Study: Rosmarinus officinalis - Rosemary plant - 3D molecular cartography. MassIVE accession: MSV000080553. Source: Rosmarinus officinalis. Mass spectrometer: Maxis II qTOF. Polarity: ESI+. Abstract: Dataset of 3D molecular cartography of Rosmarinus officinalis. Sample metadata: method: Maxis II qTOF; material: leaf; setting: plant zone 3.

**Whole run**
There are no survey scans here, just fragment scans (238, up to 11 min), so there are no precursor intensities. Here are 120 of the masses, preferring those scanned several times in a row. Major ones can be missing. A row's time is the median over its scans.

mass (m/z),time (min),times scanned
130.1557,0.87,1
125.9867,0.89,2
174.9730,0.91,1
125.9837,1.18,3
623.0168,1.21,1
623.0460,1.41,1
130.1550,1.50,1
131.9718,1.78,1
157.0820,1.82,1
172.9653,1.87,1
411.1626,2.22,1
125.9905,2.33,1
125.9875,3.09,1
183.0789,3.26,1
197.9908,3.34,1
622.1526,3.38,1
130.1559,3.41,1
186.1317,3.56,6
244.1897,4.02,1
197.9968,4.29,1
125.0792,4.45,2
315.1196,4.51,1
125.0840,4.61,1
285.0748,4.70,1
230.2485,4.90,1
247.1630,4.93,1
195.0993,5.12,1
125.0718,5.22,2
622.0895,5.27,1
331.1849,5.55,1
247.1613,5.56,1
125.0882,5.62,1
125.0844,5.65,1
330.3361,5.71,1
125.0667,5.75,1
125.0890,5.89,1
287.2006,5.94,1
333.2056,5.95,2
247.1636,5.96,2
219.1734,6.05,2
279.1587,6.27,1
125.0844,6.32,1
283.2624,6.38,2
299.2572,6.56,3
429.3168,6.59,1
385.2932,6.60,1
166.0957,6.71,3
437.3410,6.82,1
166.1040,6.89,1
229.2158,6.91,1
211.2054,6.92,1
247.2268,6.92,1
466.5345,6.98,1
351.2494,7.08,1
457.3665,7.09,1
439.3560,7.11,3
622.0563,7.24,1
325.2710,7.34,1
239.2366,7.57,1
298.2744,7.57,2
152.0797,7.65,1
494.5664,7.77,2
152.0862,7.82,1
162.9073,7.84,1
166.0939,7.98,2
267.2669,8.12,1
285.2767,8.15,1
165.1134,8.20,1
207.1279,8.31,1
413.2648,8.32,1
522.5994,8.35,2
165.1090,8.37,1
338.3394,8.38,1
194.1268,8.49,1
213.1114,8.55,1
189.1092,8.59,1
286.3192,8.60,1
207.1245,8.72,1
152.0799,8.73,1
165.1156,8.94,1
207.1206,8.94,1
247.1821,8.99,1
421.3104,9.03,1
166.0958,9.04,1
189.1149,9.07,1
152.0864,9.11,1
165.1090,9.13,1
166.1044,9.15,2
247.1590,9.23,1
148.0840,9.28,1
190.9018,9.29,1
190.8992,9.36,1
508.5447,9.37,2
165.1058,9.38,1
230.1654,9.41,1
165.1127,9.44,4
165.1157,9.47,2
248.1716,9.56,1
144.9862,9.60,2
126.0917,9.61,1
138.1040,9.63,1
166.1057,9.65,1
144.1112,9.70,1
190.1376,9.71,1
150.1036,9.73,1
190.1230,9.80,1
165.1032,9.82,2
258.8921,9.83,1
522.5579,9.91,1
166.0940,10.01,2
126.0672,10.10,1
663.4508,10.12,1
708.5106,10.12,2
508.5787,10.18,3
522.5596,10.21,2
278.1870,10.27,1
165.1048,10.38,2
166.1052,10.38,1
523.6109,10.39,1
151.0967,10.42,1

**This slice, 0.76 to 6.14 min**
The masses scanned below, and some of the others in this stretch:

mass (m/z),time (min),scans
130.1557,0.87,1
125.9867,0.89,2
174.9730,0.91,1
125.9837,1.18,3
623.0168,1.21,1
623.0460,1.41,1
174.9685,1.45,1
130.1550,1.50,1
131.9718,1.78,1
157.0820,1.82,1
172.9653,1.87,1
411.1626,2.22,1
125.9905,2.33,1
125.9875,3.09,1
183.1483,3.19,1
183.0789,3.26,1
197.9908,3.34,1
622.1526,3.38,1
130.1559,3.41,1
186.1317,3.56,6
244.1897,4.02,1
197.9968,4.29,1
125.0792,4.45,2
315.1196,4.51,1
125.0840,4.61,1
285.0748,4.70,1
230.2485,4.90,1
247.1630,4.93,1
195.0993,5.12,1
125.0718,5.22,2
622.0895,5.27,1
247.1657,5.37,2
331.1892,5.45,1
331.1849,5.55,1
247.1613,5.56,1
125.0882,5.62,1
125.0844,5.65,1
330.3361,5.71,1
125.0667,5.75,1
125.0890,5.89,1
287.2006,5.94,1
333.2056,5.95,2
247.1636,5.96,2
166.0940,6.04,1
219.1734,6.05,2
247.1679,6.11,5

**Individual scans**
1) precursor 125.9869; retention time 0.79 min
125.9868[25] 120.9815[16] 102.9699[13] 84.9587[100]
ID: Probably not a sample metabolite as such: calcium adduct ion, CaC3H4NO2+.

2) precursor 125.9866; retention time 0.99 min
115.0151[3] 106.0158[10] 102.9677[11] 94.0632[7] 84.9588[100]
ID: Probably not a sample metabolite as such: calcium adduct ion, CaC3H4NO2+. This scan alone may not settle the call.

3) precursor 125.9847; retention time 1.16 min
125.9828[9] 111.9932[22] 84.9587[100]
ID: Reads as inorganic or metal-containing ion.

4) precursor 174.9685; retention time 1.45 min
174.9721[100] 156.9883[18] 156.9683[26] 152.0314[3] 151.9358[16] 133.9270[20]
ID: Reads as inorganic or metal-containing ion. This scan alone may not settle the call.

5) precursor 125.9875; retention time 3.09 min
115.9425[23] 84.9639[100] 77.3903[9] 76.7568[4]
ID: Reads as inorganic or metal-containing ion.

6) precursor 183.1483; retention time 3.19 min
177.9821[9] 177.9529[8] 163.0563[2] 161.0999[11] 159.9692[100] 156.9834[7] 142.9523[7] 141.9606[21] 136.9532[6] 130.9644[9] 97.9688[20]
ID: Best ion formula, uncertain: C10H19N2O+. This scan alone may not settle the call. Much of the strong signal is not assigned to this ion.

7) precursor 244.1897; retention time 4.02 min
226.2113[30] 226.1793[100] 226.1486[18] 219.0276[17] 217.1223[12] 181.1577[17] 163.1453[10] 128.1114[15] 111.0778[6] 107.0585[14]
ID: [M+H]+ of C13H25NO3; a weak lead is N-Undecanoylglycine, CCCCCCCCCCC(=O)NCC(=O)O or something close to it.
Assigned peaks: 181.1577 C12H21O+ (CH5NO2 lost); 226.1793 C13H24NO2+ (H2O lost)

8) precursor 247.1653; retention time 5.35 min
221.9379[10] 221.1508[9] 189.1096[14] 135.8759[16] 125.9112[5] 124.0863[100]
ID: Best ion formula, uncertain: C12H19N6+. This scan alone may not settle the call.
Assigned peaks: 124.0863 C6H10N3+; 221.1508 C10H17N6+ (C2H2 lost)

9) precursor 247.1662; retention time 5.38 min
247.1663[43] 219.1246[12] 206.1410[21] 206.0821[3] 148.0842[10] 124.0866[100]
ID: Best ion formula, uncertain: C12H19N6+. This scan alone may not settle the call.
Assigned peaks: 124.0866 C6H10N3+; 206.1410 C10H16N5+ (C2H3N lost); 247.1663 C12H19N6+ precursor

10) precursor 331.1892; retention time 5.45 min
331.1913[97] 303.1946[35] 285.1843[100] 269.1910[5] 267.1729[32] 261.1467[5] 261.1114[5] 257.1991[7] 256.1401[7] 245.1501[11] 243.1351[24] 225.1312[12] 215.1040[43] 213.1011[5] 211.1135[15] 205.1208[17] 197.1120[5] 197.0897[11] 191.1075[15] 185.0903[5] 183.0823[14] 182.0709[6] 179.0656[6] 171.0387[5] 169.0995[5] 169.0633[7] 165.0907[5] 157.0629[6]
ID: Likely formula C20H26O4 ([M+H]+, ion C20H27O4+). This scan alone may not settle the call.
Possible structures for C20H26O4 [M+H]+ (probability): Carnosol, CC(C)c1cc2c(c(O)c1O)C13CCCC(C)(C)C1CC2OC3=O 0.24; C=C1CC23CC1CCC2C12CCCC(C)(COC1=O)C2C3C(=O)O 0.03; not listed 0.73
Assigned peaks: 165.0907 C10H13O2+; 169.0633 C12H9O+; 191.1075 C12H15O2+; 205.1208 C13H17O2+; 261.1114 C15H17O4+ (C5H10 lost); 261.1467 C16H21O3+ (C4H6O lost); 267.1729 C19H23O+ (CH2O2 + H2O lost); 269.1910 C19H25O+ (CH2O3 lost); 285.1843 C19H25O2+ (CH2O2 lost); 303.1946 C19H27O3+ (CO lost); 331.1913 C20H27O4+ precursor

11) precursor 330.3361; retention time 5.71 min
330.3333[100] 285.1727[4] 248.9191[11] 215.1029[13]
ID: Best ion formula, uncertain: C20H44NO2+.

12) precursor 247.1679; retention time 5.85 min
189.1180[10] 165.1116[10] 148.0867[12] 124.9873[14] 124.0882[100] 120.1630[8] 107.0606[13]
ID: Best ion formula, uncertain: C16H23O2+. This scan alone may not settle the call.
Assigned peaks: 148.0867 C10H12O+•

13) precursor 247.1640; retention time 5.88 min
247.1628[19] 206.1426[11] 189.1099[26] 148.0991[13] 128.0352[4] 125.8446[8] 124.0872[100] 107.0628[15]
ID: The ion at 124.0872 would be the monomer if this is a proton-bound dimer. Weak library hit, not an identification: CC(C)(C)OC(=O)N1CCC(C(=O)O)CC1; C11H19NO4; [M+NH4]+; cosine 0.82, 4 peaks.

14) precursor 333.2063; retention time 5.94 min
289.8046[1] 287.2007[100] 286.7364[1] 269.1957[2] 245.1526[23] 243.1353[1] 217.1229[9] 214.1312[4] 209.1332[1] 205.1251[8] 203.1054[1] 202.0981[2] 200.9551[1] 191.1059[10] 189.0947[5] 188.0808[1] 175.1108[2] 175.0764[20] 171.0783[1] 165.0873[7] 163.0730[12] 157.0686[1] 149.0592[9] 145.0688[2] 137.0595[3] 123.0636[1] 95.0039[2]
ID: Putatively Carnosic acid (C20H28O4, [M+H]+): CC(C)c1cc2c(c(O)c1O)C1(C(=O)O)CCCC(C)(C)C1CC2. Belongs to Prenol lipids.
Assigned peaks: 149.0592 C9H9O2+; 191.1059 C12H15O2+; 217.1229 C14H17O2+; 245.1526 C16H21O2+ (C4H8O2 lost); 287.2007 C19H27O2+ (CH2O2 lost)

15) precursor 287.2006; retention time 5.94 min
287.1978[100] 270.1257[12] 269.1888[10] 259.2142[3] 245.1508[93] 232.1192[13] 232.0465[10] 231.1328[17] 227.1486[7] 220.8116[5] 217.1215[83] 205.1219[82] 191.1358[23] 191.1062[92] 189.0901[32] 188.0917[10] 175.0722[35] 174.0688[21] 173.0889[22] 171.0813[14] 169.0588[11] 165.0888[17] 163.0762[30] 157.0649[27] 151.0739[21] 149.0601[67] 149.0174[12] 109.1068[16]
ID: The ion is C19H27O2+. Likely class: Prenol lipids. May be an in-source fragment.
Assigned peaks: 149.0601 C9H9O2+; 151.0739 C9H11O2+; 157.0649 C11H9O+; 163.0762 C10H11O2+; 171.0813 C12H11O+; 189.0901 C12H13O2+ (C7H14 lost); 191.1062 C12H15O2+ (C7H12 lost); 205.1219 C13H17O2+ (C6H10 lost); 217.1215 C14H17O2+ (C5H10 lost); 269.1888 C19H25O+ (H2O lost); 287.1978 C19H27O2+ precursor

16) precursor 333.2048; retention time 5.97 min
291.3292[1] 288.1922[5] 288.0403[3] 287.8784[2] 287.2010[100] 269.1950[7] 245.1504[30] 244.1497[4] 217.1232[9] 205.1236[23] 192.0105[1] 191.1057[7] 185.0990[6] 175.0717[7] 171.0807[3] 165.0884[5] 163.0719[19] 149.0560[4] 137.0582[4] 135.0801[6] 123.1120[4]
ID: Best ion formula, uncertain: C20H29O4+. This ion alone may not settle the call.
Assigned peaks: 135.0801 C9H11O+; 191.1057 C12H15O2+; 217.1232 C14H17O2+; 287.2010 C19H27O2+ (CH2O2 lost)

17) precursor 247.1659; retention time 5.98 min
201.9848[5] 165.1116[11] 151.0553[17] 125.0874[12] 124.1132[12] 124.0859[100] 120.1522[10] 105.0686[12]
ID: Best ion formula, uncertain: C12H19N6+. This scan alone may not settle the call.
Assigned peaks: 105.0686 C8H9+; 124.0859 C6H10N3+

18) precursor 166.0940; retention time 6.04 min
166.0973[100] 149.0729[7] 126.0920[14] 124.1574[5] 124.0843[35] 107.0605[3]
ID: Precursor loses C2H2O to 124.0843.

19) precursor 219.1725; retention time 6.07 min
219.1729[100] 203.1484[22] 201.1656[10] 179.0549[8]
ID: Best ion formula, uncertain: C15H23O+. This scan alone may not settle the call.

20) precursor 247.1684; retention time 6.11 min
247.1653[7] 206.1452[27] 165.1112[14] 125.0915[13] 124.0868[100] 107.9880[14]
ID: Best ion formula, uncertain: C12H19N6+. This scan alone may not settle the call.
Assigned peaks: 124.0868 C6H10N3+; 247.1653 C12H19N6+ precursor

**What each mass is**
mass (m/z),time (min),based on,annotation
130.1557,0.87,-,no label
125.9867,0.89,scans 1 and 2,probably a calcium adduct ion
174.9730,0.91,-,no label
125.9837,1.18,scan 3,probably an inorganic or metal-containing ion
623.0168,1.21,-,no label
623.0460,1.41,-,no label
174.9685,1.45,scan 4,probably an inorganic or metal-containing ion
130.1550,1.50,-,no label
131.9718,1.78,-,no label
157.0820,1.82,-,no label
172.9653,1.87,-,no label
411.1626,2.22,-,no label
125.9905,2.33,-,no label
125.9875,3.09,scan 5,probably an inorganic or metal-containing ion
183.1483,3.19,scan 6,tentatively C10H19N2O+ (the spectrum may be mixed)
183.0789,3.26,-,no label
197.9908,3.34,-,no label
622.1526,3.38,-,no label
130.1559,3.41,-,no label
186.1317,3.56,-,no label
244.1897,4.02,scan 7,"tentatively N-Undecanoylglycine or an isomer, C13H25NO3 [M+H]+"
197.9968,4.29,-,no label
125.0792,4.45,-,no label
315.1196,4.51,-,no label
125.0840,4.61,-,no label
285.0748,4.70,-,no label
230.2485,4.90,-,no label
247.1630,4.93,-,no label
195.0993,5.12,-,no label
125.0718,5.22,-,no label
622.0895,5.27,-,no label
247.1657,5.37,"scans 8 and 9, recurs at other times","tentatively C12H19N6+ (perhaps background, or a peak's tail)"
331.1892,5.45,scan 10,probably C20H26O4 [M+H]+
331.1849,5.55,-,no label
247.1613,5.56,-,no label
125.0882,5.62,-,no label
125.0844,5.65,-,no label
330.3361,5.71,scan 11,tentatively C20H44NO2+
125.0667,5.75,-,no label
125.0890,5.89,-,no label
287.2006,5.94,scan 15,C19H27O2+
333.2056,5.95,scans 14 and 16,"putatively Carnosic acid, C20H28O4 [M+H]+"
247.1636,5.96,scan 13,no label
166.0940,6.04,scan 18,no label
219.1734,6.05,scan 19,tentatively C15H23O+
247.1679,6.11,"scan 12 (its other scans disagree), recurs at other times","tentatively C16H23O2+ (perhaps background, or a peak's tail)"